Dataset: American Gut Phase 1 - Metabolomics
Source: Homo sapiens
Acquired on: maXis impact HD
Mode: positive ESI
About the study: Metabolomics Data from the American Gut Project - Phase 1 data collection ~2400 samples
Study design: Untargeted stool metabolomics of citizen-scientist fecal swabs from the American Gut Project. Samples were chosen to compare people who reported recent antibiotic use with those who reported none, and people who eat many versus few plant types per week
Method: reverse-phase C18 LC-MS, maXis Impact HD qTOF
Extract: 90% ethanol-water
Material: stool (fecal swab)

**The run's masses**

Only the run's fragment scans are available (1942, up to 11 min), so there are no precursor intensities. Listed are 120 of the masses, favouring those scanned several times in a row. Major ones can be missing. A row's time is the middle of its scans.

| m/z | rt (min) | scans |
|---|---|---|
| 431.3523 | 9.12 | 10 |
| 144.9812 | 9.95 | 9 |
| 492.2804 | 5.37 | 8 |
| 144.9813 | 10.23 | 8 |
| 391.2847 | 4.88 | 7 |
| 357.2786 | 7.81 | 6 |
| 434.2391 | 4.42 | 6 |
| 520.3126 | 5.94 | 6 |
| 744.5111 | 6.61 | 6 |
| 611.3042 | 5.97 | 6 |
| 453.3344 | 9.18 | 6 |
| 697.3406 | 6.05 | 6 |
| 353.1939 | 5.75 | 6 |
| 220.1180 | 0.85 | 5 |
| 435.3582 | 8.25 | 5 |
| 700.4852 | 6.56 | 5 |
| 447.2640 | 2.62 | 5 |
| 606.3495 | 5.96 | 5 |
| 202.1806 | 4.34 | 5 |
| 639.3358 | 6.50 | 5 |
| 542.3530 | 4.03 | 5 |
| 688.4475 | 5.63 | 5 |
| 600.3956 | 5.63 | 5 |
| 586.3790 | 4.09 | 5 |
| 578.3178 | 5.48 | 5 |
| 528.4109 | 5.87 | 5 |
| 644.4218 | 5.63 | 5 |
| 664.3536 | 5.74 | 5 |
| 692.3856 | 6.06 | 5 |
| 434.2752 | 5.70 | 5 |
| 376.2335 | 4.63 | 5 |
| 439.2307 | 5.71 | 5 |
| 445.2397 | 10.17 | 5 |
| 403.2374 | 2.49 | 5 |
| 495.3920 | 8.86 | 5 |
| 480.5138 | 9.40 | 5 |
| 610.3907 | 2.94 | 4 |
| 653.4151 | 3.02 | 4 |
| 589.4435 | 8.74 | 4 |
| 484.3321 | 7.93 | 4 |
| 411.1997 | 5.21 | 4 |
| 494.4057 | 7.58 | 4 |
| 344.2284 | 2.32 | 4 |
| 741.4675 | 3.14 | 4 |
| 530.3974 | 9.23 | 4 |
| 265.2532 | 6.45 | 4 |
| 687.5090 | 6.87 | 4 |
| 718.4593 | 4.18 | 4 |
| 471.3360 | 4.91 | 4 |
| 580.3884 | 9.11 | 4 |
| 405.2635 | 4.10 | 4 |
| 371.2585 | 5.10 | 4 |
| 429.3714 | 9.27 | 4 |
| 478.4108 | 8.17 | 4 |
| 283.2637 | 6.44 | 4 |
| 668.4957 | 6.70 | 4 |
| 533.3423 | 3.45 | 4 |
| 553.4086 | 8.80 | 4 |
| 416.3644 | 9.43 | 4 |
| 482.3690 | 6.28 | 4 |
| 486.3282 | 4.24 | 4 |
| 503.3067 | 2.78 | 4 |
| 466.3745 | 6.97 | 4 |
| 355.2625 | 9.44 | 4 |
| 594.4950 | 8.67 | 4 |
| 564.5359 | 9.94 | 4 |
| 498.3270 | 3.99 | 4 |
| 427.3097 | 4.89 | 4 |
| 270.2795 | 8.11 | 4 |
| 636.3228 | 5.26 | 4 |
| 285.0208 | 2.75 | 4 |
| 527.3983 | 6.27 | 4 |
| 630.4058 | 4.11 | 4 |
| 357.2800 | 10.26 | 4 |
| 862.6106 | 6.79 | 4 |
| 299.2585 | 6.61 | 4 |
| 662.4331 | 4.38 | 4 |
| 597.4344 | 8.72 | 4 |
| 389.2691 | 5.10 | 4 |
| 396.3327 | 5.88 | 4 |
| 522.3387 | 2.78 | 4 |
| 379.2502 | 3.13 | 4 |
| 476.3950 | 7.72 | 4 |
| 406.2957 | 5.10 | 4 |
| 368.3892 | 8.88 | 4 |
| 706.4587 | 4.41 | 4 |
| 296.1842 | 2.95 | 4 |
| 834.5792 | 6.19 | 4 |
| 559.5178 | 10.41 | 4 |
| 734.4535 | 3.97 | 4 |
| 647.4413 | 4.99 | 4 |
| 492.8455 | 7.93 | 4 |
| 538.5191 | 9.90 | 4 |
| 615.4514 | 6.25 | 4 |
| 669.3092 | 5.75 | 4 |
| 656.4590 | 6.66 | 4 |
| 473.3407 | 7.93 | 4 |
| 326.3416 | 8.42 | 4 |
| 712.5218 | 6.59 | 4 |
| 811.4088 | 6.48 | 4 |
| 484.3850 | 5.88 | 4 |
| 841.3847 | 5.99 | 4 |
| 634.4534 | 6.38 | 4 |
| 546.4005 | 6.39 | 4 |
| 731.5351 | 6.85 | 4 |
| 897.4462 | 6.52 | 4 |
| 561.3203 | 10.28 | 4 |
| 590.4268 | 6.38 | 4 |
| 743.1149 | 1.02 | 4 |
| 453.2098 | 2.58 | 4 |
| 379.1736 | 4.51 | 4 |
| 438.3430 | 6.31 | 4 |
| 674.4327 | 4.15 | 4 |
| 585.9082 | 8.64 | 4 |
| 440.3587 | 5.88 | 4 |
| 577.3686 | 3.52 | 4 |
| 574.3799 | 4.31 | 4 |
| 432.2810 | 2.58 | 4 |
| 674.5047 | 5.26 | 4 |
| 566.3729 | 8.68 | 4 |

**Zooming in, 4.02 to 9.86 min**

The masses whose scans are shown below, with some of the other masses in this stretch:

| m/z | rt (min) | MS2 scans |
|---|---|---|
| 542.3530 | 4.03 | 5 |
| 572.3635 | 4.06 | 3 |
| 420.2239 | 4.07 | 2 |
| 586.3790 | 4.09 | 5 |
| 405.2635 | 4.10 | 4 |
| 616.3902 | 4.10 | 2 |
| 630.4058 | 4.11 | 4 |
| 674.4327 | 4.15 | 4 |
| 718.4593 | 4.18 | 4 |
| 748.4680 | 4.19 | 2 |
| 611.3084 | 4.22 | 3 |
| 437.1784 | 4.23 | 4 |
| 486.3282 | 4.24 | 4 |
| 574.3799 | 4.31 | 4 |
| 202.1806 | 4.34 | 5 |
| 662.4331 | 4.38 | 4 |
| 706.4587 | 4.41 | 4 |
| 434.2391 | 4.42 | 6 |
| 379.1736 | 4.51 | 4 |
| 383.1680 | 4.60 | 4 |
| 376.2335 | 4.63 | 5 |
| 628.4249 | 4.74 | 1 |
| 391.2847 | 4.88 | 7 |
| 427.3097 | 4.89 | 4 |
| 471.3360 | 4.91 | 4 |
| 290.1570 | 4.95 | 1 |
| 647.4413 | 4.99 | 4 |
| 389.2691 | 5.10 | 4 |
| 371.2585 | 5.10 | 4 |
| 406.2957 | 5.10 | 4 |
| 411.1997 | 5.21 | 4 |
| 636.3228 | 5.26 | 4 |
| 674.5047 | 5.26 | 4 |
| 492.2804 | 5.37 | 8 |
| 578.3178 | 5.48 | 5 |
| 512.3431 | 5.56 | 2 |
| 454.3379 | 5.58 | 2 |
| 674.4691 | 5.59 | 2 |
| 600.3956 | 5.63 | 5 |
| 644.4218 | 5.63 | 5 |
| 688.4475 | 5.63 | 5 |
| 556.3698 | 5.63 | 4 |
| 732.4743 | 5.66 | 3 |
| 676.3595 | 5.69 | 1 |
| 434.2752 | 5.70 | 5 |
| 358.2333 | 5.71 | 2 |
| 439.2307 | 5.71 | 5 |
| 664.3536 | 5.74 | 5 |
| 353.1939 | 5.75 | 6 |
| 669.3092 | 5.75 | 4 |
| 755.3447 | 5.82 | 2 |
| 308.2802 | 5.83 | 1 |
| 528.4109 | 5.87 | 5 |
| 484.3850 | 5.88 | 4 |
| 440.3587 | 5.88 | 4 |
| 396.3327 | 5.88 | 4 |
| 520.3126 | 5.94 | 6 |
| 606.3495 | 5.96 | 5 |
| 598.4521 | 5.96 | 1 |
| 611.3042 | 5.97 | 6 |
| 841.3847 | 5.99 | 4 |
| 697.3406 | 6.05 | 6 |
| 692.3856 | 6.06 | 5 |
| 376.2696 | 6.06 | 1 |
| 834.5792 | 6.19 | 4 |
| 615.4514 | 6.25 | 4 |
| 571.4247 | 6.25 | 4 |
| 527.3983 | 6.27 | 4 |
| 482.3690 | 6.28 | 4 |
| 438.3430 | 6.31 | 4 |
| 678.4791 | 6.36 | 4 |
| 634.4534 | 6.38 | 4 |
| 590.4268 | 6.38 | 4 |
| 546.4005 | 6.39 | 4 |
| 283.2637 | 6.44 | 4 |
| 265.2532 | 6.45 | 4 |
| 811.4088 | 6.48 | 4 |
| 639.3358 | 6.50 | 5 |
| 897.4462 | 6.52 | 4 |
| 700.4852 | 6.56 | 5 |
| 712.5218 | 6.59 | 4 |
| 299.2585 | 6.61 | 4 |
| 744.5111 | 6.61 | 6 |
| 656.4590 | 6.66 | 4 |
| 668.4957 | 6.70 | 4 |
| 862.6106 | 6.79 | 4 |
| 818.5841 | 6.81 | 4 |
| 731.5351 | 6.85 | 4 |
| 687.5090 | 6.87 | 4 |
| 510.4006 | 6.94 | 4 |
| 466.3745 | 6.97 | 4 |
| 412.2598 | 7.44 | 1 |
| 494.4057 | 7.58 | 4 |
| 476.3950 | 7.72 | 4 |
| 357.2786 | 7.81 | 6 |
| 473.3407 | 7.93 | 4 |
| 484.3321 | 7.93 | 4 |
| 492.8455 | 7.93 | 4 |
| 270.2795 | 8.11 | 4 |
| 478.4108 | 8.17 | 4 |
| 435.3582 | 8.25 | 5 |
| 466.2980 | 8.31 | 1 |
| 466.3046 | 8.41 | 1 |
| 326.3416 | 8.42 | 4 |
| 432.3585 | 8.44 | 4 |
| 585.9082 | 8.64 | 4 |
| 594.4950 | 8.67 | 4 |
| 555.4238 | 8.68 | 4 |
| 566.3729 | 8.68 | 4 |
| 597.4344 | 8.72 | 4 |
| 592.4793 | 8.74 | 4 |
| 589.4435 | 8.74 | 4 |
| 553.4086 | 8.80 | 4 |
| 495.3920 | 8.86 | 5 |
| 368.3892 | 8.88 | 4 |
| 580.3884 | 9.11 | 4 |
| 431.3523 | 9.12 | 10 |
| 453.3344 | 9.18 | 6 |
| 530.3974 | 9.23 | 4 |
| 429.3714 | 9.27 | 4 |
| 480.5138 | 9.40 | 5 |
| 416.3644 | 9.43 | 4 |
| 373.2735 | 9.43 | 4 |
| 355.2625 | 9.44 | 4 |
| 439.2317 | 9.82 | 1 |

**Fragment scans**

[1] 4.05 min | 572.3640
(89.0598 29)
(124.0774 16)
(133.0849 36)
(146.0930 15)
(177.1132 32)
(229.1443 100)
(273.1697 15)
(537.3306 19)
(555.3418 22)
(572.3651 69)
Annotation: Best ion formula, uncertain: C26H54NO12+. This scan alone may not settle the call.
Peak formulas, by exact mass:
  89.0598: C4H9O2+
  229.1443: C12H21O4+
  273.1697: C14H25O5+
  572.3651: C26H54NO12+ (precursor)

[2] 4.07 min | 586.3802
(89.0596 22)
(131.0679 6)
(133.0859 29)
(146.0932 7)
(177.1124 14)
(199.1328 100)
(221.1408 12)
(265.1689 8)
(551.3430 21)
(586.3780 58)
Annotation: C27H56NO12+; most likely C27H52O12 as [M+NH4]+. No structure assigned. This scan alone may not settle the call.
Peak formulas, by exact mass:
  89.0596: C4H9O2+
  199.1328: C11H19O3+
  221.1408: C13H19NO2+•
  551.3430: C27H51O11+
  586.3780: C27H56NO12+ (precursor)

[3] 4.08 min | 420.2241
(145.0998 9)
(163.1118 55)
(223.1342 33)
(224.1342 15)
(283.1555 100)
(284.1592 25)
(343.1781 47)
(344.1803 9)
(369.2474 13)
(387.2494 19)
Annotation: Best ion formula, uncertain: C19H34NO9+. This scan alone may not settle the call.
Peak formulas, by exact mass:
  163.1118: C11H15O+
  223.1342: C16H17N+•
  283.1555: C18H21NO2+•

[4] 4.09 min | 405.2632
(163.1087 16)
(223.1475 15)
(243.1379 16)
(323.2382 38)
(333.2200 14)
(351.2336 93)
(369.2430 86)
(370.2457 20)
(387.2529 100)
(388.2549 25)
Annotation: C24H37O5+; most likely C24H36O5 as [M+H]+. No structure assigned. This scan alone may not settle the call.
Chance of each structure for C24H36O5 [M+H]+:
  2beta,3beta-Dihydroxy-6-oxo-5alpha-chol-7-en-24-oic acid, CC(CCC(=O)O)C1CCC2C3=CC(=O)C4CC(O)C(O)CC4(C)C3CCC21C, p=0.13
  3alpha,12alpha-Dihydroxy-6-oxo-5beta-chol-7-en-24-oic Acid, CC(CCC(=O)O)C1CCC2C3=CC(=O)C4CC(O)CCC4(C)C3CC(O)C21C, p=0.08
  3alpha-Hydroxy-1,7-dioxo-5beta-cholan-24-oic Acid, CC(CCC(=O)O)C1CCC2C3C(=O)CC4CC(O)CC(=O)C4(C)C3CCC12C, p=0.05
  7beta-hydroxy-3,12-dioxo-5beta-cholan-24-oate, CC(CCC(=O)O)C1CCC2C3C(O)CC4CC(=O)CCC4(C)C3CC(=O)C12C, p=0.04
  none of these, p=0.70
Peak formulas, by exact mass:
  243.1379: C16H19O2+
  323.2382: C23H31O+
  333.2200: C24H29O+
  369.2430: C24H33O3+
  387.2529: C24H35O4+

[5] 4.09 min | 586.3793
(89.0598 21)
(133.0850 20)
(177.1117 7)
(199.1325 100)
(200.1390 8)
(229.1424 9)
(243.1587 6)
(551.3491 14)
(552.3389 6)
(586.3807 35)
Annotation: C27H56NO12+; most likely C27H52O12 as [M+NH4]+. No structure assigned. This scan alone may not settle the call.
Peak formulas, by exact mass:
  89.0598: C4H9O2+
  199.1325: C11H19O3+
  229.1424: C12H21O4+
  243.1587: C13H23O4+
  552.3389: C26H50NO11+
  586.3807: C27H56NO12+ (precursor)

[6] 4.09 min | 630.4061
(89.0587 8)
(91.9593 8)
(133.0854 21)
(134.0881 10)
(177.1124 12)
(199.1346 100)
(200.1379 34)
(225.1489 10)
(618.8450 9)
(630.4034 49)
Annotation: Best ion formula, uncertain: C29H60NO13+. This scan alone may not settle the call.
Peak formulas, by exact mass:
  89.0587: C4H9O2+
  199.1346: C14H17N+•
  225.1489: C13H21O3+
  630.4034: C29H60NO13+ (precursor)

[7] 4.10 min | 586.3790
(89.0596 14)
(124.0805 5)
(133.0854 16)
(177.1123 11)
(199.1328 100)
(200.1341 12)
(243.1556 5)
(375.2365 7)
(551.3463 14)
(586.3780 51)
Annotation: C27H56NO12+; most likely C27H52O12 as [M+NH4]+. No structure assigned. This scan alone may not settle the call.
Peak formulas, by exact mass:
  89.0596: C4H9O2+
  199.1328: C11H19O3+
  586.3780: C27H56NO12+ (precursor)

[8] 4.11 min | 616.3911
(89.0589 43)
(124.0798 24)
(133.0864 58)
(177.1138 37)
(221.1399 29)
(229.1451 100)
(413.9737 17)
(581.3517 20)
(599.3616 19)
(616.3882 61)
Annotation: The ion is C28H58NO13+. This scan alone may not settle the call.
Peak formulas, by exact mass:
  89.0589: C4H9O2+
  221.1399: C13H19NO2+•
  229.1451: C15H19NO+•
  581.3517: C28H53O12+
  599.3616: C28H55O13+
  616.3882: C28H58NO13+ (precursor)

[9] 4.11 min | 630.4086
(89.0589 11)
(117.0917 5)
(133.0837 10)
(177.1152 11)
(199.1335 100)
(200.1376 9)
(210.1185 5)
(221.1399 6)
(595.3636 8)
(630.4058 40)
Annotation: C29H60NO13+; most likely C29H56O13 as [M+NH4]+. No structure assigned.
Peak formulas, by exact mass:
  89.0589: C4H9O2+
  117.0917: C6H13O2+
  199.1335: C11H19O3+
  630.4058: C29H60NO13+ (precursor)

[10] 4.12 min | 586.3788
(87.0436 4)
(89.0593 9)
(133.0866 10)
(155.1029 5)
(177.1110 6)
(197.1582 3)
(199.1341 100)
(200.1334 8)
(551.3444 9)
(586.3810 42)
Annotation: Best ion formula, uncertain: C27H56NO12+.
Peak formulas, by exact mass:
  89.0593: C4H9O2+
  199.1341: C14H17N+•
  551.3444: C27H51O11+
  586.3810: C27H56NO12+ (precursor)

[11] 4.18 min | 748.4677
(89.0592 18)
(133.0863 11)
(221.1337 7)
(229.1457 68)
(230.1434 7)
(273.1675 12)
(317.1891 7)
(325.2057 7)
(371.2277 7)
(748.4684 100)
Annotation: Best ion formula, uncertain: C34H70NO16+. This spectrum alone may not be enough to confirm it.
Peak formulas, by exact mass:
  89.0592: C4H9O2+
  229.1457: C15H19NO+•
  273.1675: C14H25O5+
  317.1891: C23H25O+
  371.2277: C16H35O9+
  748.4684: C34H70NO16+ (precursor)

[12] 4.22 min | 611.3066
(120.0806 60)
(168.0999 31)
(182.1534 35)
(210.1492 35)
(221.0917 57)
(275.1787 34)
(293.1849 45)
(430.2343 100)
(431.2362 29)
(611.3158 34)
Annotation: Fragments with one fitting formula: 120.0806 C8H10N+. Often a marker: 120.0806 (phenylalanine immonium); isomers are possible.

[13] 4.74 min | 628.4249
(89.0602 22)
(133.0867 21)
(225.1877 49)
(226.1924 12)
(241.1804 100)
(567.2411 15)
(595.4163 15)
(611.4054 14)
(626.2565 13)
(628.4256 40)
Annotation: Fragments with one fitting formula: 89.0602 C4H9O2+. Often a marker: 89.0602 (polyethylene glycol unit); isomers are possible.

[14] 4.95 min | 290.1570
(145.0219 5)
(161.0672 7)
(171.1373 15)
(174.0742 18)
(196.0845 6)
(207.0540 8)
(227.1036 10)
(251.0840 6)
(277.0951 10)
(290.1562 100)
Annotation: No annotation.

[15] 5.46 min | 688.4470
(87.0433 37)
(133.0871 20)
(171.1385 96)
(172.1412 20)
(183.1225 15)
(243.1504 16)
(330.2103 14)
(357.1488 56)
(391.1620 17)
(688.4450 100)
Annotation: Best ion formula, uncertain: C32H66NO14+.

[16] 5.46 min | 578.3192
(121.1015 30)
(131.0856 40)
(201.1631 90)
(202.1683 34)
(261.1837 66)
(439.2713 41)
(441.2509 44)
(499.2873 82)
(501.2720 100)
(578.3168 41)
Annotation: Best ion formula, uncertain: C27H48NO12+. This scan alone may not settle the call.
Peak formulas, by exact mass:
  121.1015: C9H13+
  131.0856: C10H11+
  201.1631: C15H21+
  261.1837: C17H25O2+
  441.2509: C26H35NO5+•
  499.2873: C26H43O9+
  578.3168: C27H48NO12+ (precursor)

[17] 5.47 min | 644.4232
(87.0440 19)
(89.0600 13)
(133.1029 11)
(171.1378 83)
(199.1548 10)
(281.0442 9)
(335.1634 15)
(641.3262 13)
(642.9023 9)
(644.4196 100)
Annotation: Best ion formula, uncertain: C30H62NO13+. This scan alone may not settle the call.
Peak formulas, by exact mass:
  87.0440: C4H7O2+
  89.0600: C4H9O2+
  171.1378: C10H19O2+
  335.1634: C22H23O3+
  644.4196: C30H62NO13+ (precursor)

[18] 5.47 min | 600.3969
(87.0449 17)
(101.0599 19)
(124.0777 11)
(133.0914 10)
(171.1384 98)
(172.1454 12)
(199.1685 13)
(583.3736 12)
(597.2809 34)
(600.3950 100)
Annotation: Tentatively CCCCCCCCCC(=O)OCCOCCOCCOCCOCCOCCOCCOCCOCC(=O)O (C28H54O12, [M+NH4]+). This scan alone may not settle the call.
Chance of each structure for C28H54O12 [M+NH4]+:
  CCCCCCCCCC(=O)OCCOCCOCCOCCOCCOCCOCCOCCOCC(=O)O, p=0.57
  none of these, p=0.43
Peak formulas, by exact mass:
  87.0449: C4H7O2+
  101.0599: C5H9O2+
  171.1384: C10H19O2+
  199.1685: C12H23O2+
  600.3950: C28H58NO12+ (precursor)

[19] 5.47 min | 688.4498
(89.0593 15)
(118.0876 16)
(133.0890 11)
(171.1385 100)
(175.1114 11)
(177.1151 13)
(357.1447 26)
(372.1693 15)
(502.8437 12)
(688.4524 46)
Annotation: Best ion formula, uncertain: C32H66NO14+. This scan alone may not settle the call.
Peak formulas, by exact mass:
  89.0593: C4H9O2+
  171.1385: C10H19O2+
  175.1114: C12H15O+
  688.4524: C32H66NO14+ (precursor)

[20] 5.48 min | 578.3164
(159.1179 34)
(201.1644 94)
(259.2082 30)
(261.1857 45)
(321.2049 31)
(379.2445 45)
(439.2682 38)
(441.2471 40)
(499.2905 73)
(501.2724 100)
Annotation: Best ion formula, uncertain: C27H48NO12+. This scan alone may not settle the call.

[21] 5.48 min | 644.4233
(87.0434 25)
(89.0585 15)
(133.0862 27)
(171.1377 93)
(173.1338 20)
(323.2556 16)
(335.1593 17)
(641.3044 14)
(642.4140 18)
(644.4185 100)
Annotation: Best ion formula, uncertain: C30H62NO13+. This scan alone may not settle the call.
Peak formulas, by exact mass:
  87.0434: C4H7O2+
  89.0585: C4H9O2+
  171.1377: C10H19O2+
  323.2556: C20H35O3+
  644.4185: C30H62NO13+ (precursor)

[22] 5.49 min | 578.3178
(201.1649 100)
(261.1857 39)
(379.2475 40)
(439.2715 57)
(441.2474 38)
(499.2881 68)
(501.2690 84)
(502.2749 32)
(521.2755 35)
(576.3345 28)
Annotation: Best ion formula, uncertain: C27H48NO12+. This scan alone may not settle the call.
Peak formulas, by exact mass:
  261.1857: C17H25O2+
  379.2475: C22H35O5+
  441.2474: C23H37O8+
  499.2881: C26H43O9+
  501.2690: C25H41O10+

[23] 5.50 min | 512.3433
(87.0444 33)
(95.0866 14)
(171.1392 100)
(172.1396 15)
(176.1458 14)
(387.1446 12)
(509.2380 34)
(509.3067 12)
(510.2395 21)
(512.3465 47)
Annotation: The ion is C24H50NO10+. This scan alone may not settle the call.

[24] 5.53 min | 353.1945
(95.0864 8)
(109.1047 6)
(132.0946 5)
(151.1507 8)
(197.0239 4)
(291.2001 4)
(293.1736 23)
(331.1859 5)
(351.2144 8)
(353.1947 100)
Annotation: Best ion formula, uncertain: C17H30NaO6+. This scan alone may not settle the call.

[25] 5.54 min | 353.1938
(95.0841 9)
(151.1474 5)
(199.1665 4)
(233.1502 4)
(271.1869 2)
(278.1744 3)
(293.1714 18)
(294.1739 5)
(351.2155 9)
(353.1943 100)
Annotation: Best ion formula, uncertain: C17H30NaO6+.

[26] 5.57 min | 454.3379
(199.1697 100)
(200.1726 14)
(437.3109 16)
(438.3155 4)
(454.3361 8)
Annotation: [M+NH4]+ of C22H44O8, probably CCCCCCCCCC(=O)OCCOCCOCCOCCOCCOCCO. Class: Fatty Acyls.
Chance of each structure for C22H44O8 [M+NH4]+:
  CCCCCCCCCC(=O)OCCOCCOCCOCCOCCOCCO, p=0.77
  none of these, p=0.23
Peak formulas, by exact mass:
  199.1697: C12H23O2+
  437.3109: C22H45O8+
  454.3361: C22H48NO8+ (precursor)

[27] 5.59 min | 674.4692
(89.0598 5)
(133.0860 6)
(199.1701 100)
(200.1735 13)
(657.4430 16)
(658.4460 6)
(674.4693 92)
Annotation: The ion is C32H68NO13+.

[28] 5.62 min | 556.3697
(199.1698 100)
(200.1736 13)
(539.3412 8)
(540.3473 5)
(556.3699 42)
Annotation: [M+NH4]+ of C26H50O11, probably CCCCCCCCCC(=O)OCCOCCOCCOCCOCCOCCOCCOCC(=O)O. Class: Carboxylic acids and derivatives.
Chance of each structure for C26H50O11 [M+NH4]+:
  CCCCCCCCCC(=O)OCCOCCOCCOCCOCCOCCOCCOCC(=O)O, p=0.78
  none of these, p=0.22
Peak formulas, by exact mass:
  199.1698: C12H23O2+
  539.3412: C26H51O11+
  556.3699: C26H54NO11+ (precursor)

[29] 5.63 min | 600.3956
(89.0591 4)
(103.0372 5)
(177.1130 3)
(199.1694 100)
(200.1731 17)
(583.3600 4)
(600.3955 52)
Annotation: [M+NH4]+ of C28H54O12, probably CCCCCCCCCC(=O)OCCOCCOCCOCCOCCOCCOCCOCCOCC(=O)O. Class: Carboxylic acids and derivatives.
Chance of each structure for C28H54O12 [M+NH4]+:
  CCCCCCCCCC(=O)OCCOCCOCCOCCOCCOCCOCCOCCOCC(=O)O, p=0.79
  none of these, p=0.21
Peak formulas, by exact mass:
  89.0591: C4H9O2+
  199.1694: C12H23O2+
  600.3955: C28H58NO12+ (precursor)

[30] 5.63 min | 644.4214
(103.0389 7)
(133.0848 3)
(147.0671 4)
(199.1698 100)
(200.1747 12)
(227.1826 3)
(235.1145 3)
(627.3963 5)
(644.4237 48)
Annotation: [M+NH4]+ of C30H58O13, probably CCCCCCCCCC(=O)OCCOCCOCCOCCOCCOCCOCCOCCOCCOCC(=O)O. Class: Carboxylic acids and derivatives.
Chance of each structure for C30H58O13 [M+NH4]+:
  CCCCCCCCCC(=O)OCCOCCOCCOCCOCCOCCOCCOCCOCCOCC(=O)O, p=0.77
  none of these, p=0.23
Peak formulas, by exact mass:
  103.0389: C4H7O3+
  199.1698: C12H23O2+
  627.3963: C30H59O13+
  644.4237: C30H62NO13+ (precursor)

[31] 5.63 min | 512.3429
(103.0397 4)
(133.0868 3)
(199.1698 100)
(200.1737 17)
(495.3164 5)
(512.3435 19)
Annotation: Tentatively CCCCCCCCCC(=O)OCCOCCOCCOCCOCCOCCOCC(=O)O (C24H46O10, [M+NH4]+).
Chance of each structure for C24H46O10 [M+NH4]+:
  CCCCCCCCCC(=O)OCCOCCOCCOCCOCCOCCOCC(=O)O, p=0.62
  none of these, p=0.38
Peak formulas, by exact mass:
  199.1698: C12H23O2+
  495.3164: C24H47O10+
  512.3435: C24H50NO10+ (precursor)

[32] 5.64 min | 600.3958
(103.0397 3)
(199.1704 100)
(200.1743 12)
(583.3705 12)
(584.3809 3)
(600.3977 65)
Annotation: Best ion formula, uncertain: C28H58NO12+. This scan alone may not settle the call.

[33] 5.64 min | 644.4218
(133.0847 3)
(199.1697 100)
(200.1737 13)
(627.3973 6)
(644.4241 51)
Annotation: [M+NH4]+ of C30H58O13, probably CCCCCCCCCC(=O)OCCOCCOCCOCCOCCOCCOCCOCCOCCOCC(=O)O. Class: Carboxylic acids and derivatives.
Chance of each structure for C30H58O13 [M+NH4]+:
  CCCCCCCCCC(=O)OCCOCCOCCOCCOCCOCCOCCOCCOCCOCC(=O)O, p=0.77
  none of these, p=0.23
Peak formulas, by exact mass:
  199.1697: C12H23O2+
  627.3973: C30H59O13+
  644.4241: C30H62NO13+ (precursor)

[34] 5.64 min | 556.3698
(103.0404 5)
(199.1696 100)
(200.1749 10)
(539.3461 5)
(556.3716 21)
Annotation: [M+NH4]+ of C26H50O11, probably CCCCCCCCCC(=O)OCCOCCOCCOCCOCCOCCOCCOCC(=O)O. Class: Carboxylic acids and derivatives.
Chance of each structure for C26H50O11 [M+NH4]+:
  CCCCCCCCCC(=O)OCCOCCOCCOCCOCCOCCOCCOCC(=O)O, p=0.78
  none of these, p=0.22
Peak formulas, by exact mass:
  199.1696: C12H23O2+
  556.3716: C26H54NO11+ (precursor)

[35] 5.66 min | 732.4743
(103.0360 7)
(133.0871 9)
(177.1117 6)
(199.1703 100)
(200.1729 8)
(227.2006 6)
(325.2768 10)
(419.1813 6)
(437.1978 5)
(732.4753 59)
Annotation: The ion is C34H70NO15+. This scan alone may not settle the call.

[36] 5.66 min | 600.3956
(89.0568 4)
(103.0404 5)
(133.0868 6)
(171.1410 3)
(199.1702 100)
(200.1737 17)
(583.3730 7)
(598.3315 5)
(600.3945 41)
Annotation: Best ion formula, uncertain: C28H58NO12+. This scan alone may not settle the call.

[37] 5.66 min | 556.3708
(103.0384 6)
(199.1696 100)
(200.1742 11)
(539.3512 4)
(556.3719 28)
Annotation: [M+NH4]+ of C26H50O11, probably CCCCCCCCCC(=O)OCCOCCOCCOCCOCCOCCOCCOCC(=O)O. Class: Carboxylic acids and derivatives.
Chance of each structure for C26H50O11 [M+NH4]+:
  CCCCCCCCCC(=O)OCCOCCOCCOCCOCCOCCOCCOCC(=O)O, p=0.77
  none of these, p=0.23
Peak formulas, by exact mass:
  103.0384: C4H7O3+
  199.1696: C12H23O2+
  556.3719: C26H54NO11+ (precursor)

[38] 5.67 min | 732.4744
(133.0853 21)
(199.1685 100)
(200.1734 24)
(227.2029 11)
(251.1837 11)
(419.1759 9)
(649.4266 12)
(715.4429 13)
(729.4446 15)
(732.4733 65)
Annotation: Best ion formula, uncertain: C34H70NO15+.
Peak formulas, by exact mass:
  199.1685: C12H23O2+
  251.1837: C12H27O5+
  419.1759: C15H31O13+
  715.4429: C34H67O15+
  732.4733: C34H70NO15+ (precursor)

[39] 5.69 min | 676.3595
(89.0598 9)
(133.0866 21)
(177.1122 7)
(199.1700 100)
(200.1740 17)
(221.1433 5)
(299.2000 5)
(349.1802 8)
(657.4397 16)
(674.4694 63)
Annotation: Fragments with one fitting formula: 89.0598 C4H9O2+.

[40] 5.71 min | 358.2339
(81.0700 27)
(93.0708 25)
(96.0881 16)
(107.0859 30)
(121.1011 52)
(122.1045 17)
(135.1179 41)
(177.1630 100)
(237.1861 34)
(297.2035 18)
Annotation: Fragments with one fitting formula: 121.1011 C9H13+, 107.0859 C8H11+, 81.0700 C6H9+.

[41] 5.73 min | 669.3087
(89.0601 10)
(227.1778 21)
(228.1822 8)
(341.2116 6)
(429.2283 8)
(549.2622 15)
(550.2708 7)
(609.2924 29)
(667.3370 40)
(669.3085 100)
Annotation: Best ion formula, uncertain: C31H50NaO14+. This scan alone may not settle the call.

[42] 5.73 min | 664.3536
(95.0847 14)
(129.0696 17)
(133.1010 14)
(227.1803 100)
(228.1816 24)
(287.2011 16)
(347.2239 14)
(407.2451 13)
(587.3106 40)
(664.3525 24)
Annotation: Best ion formula, uncertain: C31H54NO14+. This ion alone may not settle the call.
Peak formulas, by exact mass:
  95.0847: C7H11+
  129.0696: C10H9+
  227.1803: C17H23+
  287.2011: C19H27O2+
  347.2239: C24H29NO+•
  664.3525: C31H54NO14+ (precursor)

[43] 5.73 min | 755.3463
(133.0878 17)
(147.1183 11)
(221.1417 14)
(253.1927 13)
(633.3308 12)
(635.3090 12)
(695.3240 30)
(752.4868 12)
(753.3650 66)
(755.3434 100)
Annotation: Best ion formula, uncertain: C35H56NaO16+. This ion alone may not settle the call.

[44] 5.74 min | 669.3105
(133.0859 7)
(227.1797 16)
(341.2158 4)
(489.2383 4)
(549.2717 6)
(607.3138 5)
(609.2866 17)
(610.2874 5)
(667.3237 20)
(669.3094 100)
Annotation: Best ion formula, uncertain: C31H50NaO14+. This scan alone may not settle the call.

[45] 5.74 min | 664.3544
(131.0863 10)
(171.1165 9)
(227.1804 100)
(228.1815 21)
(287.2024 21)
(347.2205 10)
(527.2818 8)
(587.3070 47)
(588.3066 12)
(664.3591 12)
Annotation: Best ion formula, uncertain: C31H54NO14+. This ion alone may not settle the call.
Peak formulas, by exact mass:
  171.1165: C13H15+
  227.1804: C17H23+
  347.2205: C21H31O4+
  527.2818: C27H43O10+
  587.3070: C29H47O12+
  664.3591: C31H54NO14+ (precursor)

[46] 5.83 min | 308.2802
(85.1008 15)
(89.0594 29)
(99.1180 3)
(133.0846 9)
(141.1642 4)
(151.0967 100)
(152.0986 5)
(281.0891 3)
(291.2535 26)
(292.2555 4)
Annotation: Tentatively 2-[2-(2-decoxyethoxy)ethoxy]ethanol, CCCCCCCCCCOCCOCCOCCO or a related isomer (C16H34O4, [M+NH4]+). Class: Organooxygen compounds.
Peak formulas, by exact mass:
  85.1008: C6H13+
  141.1642: C10H21+
  151.0967: C6H15O4+
  291.2535: C16H35O4+

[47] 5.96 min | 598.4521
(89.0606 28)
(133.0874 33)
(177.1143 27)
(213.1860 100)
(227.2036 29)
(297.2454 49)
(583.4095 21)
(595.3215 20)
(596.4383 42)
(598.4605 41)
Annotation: Best ion formula, uncertain: C30H64NO10+.

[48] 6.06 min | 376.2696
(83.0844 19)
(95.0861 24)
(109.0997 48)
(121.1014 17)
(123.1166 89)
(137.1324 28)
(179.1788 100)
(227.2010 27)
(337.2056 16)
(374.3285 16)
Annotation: Best ion formula, uncertain: C19H38NO6+.
Peak formulas, by exact mass:
  83.0844: C6H11+
  95.0861: C7H11+
  121.1014: C9H13+
  123.1166: C9H15+
  137.1324: C10H17+
  179.1788: C13H23+
  227.2010: C14H27O2+

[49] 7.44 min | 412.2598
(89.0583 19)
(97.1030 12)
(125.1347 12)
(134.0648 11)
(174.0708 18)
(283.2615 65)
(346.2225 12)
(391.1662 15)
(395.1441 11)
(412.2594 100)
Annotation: No confident match or formula.

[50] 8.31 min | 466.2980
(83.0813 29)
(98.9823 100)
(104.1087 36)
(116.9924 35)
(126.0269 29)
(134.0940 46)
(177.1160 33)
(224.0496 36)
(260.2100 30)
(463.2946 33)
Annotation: Best ion formula, uncertain: C26H44NO4S+.

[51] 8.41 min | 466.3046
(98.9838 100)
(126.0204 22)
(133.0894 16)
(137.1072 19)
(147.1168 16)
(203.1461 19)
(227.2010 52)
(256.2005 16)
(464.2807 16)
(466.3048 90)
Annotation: Fragments with one fitting formula: 147.1168 C11H15+, 137.1072 C8H13N2+.

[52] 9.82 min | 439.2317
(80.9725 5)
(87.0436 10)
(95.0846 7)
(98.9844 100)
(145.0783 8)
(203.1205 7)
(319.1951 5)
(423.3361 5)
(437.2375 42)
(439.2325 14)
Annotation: Fragments with one fitting formula: 95.0846 C7H11+, 87.0436 C4H7O2+.

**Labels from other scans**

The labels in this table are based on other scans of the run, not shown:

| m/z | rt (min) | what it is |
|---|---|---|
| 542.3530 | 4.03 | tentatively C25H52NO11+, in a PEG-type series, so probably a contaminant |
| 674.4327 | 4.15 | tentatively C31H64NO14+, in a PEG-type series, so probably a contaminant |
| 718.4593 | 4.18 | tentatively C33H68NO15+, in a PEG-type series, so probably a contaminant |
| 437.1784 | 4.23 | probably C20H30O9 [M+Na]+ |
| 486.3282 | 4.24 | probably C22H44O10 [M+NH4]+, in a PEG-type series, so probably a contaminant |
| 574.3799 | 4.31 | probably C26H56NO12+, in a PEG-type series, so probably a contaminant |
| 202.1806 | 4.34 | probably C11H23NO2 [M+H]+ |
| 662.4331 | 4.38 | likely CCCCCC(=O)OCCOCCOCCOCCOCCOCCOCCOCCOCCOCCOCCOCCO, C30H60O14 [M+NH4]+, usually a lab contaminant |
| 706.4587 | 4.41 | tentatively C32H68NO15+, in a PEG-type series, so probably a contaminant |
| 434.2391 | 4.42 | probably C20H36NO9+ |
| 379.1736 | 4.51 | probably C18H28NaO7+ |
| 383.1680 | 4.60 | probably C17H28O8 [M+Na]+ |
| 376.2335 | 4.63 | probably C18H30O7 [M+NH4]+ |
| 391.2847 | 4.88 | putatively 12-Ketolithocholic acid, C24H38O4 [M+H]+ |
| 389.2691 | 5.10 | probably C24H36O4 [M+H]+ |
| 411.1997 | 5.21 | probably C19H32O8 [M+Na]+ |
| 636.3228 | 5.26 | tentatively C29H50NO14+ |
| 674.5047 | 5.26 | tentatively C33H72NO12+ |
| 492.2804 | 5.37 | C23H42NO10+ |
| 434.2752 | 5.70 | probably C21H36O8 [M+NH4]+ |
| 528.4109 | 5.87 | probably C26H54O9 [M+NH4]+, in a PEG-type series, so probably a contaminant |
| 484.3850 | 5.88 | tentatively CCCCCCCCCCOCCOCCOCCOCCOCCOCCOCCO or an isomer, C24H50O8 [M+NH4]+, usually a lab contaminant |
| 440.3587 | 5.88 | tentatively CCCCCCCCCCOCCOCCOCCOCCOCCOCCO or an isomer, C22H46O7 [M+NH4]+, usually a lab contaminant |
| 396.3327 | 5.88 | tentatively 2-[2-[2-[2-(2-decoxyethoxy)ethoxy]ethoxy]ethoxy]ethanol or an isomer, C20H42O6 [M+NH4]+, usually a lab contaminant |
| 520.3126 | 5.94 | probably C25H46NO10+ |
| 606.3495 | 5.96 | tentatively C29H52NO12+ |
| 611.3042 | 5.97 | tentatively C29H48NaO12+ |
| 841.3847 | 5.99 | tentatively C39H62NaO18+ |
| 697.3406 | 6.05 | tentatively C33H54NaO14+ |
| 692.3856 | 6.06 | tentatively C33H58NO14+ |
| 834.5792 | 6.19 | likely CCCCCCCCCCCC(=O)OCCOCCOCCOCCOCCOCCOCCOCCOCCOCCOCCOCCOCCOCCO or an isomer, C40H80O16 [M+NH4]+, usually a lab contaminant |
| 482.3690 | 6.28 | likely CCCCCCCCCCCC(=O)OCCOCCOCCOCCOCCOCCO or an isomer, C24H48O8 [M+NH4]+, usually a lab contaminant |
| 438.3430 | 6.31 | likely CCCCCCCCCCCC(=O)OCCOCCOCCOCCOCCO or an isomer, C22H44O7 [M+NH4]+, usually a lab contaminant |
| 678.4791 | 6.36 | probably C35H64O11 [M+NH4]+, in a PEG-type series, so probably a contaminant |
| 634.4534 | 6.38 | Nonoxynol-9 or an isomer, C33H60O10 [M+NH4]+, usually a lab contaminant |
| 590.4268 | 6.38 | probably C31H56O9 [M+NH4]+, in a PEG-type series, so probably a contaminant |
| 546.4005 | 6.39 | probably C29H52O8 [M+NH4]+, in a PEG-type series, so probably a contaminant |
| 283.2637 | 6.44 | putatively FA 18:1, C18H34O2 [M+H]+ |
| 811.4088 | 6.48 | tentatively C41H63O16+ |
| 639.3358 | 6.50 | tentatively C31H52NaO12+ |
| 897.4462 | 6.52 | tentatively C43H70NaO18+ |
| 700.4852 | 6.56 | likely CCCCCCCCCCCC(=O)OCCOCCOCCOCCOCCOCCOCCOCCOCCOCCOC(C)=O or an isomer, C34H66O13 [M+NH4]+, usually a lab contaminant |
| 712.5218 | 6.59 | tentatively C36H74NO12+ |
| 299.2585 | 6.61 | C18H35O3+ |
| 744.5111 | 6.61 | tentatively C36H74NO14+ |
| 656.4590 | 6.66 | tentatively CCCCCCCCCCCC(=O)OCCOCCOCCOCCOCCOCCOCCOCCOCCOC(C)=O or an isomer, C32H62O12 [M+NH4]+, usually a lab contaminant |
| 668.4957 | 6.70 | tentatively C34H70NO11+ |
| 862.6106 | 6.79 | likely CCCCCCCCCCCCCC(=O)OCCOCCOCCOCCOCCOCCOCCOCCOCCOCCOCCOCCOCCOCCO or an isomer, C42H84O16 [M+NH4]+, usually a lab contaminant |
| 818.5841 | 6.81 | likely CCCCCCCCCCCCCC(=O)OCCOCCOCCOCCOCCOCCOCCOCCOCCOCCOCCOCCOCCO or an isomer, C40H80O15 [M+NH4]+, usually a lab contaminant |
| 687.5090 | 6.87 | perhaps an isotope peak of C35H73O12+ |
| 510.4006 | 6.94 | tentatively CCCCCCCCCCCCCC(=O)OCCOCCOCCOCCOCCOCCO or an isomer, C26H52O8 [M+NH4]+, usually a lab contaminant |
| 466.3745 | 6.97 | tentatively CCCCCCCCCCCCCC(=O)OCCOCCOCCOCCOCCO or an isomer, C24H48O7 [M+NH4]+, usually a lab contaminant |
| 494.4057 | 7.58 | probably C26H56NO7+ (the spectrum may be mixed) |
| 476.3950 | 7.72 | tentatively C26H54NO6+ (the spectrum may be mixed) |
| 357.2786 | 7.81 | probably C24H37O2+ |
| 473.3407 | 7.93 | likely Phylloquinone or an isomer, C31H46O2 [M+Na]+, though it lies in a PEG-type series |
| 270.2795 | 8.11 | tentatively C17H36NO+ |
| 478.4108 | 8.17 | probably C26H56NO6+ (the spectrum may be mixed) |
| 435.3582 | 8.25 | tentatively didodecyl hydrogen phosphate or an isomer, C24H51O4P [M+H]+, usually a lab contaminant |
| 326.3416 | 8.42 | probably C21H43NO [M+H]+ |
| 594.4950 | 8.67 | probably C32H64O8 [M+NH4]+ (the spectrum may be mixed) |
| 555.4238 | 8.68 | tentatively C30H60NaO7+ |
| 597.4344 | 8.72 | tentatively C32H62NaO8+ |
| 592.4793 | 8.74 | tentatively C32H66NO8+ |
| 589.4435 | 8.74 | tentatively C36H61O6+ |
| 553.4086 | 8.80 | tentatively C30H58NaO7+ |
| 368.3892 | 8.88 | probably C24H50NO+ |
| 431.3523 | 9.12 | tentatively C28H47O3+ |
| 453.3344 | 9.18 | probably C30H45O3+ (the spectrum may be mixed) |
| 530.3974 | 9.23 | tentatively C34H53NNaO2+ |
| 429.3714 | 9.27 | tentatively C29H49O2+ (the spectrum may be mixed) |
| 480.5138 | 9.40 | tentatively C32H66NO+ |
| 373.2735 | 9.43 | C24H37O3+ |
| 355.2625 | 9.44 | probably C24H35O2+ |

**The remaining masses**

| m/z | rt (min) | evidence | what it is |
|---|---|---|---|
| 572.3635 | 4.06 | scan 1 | tentatively C26H54NO12+, in a PEG-type series, so probably a contaminant |
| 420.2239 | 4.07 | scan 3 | tentatively C19H34NO9+ |
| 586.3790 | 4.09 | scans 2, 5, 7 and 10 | probably C27H52O12 [M+NH4]+, in a PEG-type series, so probably a contaminant |
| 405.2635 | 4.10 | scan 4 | probably C24H36O5 [M+H]+ |
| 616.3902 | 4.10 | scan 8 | probably C28H58NO13+, in a PEG-type series, so probably a contaminant |
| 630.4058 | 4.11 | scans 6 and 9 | probably C29H56O13 [M+NH4]+, in a PEG-type series, so probably a contaminant |
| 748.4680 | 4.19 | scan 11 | tentatively C34H70NO16+, in a PEG-type series, so probably a contaminant |
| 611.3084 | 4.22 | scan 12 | unknown |
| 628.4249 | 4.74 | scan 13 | unknown |
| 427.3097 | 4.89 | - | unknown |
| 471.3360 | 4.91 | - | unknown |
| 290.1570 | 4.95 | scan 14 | unknown |
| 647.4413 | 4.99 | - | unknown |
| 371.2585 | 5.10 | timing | probably [M+H-H2O]+ of the molecule that gives 389.2691 (C24H36O4) |
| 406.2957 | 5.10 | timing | probably [M+NH4]+ of the molecule that gives 389.2691 (C24H36O4) |
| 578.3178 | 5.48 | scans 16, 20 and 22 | tentatively C27H48NO12+ |
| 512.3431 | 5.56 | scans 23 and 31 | tentatively CCCCCCCCCC(=O)OCCOCCOCCOCCOCCOCCOCC(=O)O, C24H46O10 [M+NH4]+, usually a lab contaminant |
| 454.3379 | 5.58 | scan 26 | likely CCCCCCCCCC(=O)OCCOCCOCCOCCOCCOCCO, C22H44O8 [M+NH4]+, usually a lab contaminant |
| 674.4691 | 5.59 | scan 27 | probably C32H68NO13+ |
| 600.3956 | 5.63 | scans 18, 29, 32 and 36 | likely CCCCCCCCCC(=O)OCCOCCOCCOCCOCCOCCOCCOCCOCC(=O)O, C28H54O12 [M+NH4]+, usually a lab contaminant |
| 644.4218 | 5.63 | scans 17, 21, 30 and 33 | likely CCCCCCCCCC(=O)OCCOCCOCCOCCOCCOCCOCCOCCOCCOCC(=O)O, C30H58O13 [M+NH4]+, usually a lab contaminant |
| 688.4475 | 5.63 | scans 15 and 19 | tentatively C32H66NO14+, in a PEG-type series, so probably a contaminant |
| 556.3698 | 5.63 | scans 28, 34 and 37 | likely CCCCCCCCCC(=O)OCCOCCOCCOCCOCCOCCOCCOCC(=O)O, C26H50O11 [M+NH4]+, usually a lab contaminant |
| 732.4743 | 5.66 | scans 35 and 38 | probably C34H70NO15+, in a PEG-type series, so probably a contaminant |
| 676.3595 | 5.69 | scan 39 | unknown |
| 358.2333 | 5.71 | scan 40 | unknown |
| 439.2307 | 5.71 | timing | probably [M+Na]+ of the molecule that gives 434.2752 (C21H36O8) |
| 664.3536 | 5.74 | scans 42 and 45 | tentatively C31H54NO14+ |
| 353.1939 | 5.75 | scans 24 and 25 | tentatively C17H30NaO6+ |
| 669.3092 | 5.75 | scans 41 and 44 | tentatively C31H50NaO14+ |
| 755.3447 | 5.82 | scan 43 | tentatively C35H56NaO16+ |
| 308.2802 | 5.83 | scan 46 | tentatively 2-[2-(2-decoxyethoxy)ethoxy]ethanol or an isomer, C16H34O4 [M+NH4]+, usually a lab contaminant |
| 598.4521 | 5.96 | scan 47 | tentatively C30H64NO10+ |
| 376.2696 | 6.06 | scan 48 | tentatively C19H38NO6+ |
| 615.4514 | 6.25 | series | likely an ethoxylated polymer, one of a series 44.026 Da apart in neutral mass |
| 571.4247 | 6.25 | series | likely an ethoxylated polymer, one of a series 44.026 Da apart in neutral mass |
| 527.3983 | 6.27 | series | likely an ethoxylated polymer, one of a series 44.026 Da apart in neutral mass |
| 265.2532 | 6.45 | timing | probably [M+H-H2O]+ of the molecule that gives 283.2637 (putatively FA 18:1) |
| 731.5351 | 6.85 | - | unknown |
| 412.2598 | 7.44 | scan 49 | unknown |
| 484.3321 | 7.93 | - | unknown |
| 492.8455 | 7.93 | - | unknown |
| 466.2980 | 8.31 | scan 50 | tentatively C26H44NO4S+ |
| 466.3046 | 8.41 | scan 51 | unknown |
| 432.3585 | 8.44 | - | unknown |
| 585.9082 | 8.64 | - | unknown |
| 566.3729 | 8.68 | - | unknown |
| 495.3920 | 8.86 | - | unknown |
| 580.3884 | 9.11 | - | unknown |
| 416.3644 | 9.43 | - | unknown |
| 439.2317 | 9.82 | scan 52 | unknown |

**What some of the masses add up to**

- At 5.10 min, 3 masses probably come from one molecule, C24H36O4: 389.2691 [M+H]+, 406.2957 [M+NH4]+ and 371.2585 [M+H-H2O]+.
- At 5.70 min, 2 masses probably come from one molecule, C21H36O8: 434.2752 [M+NH4]+ and 439.2307 [M+Na]+.
- At 6.44 min, 2 masses probably come from one molecule, putatively FA 18:1 (C18H34O2): 283.2637 [M+H]+ and 265.2532 [M+H-H2O]+.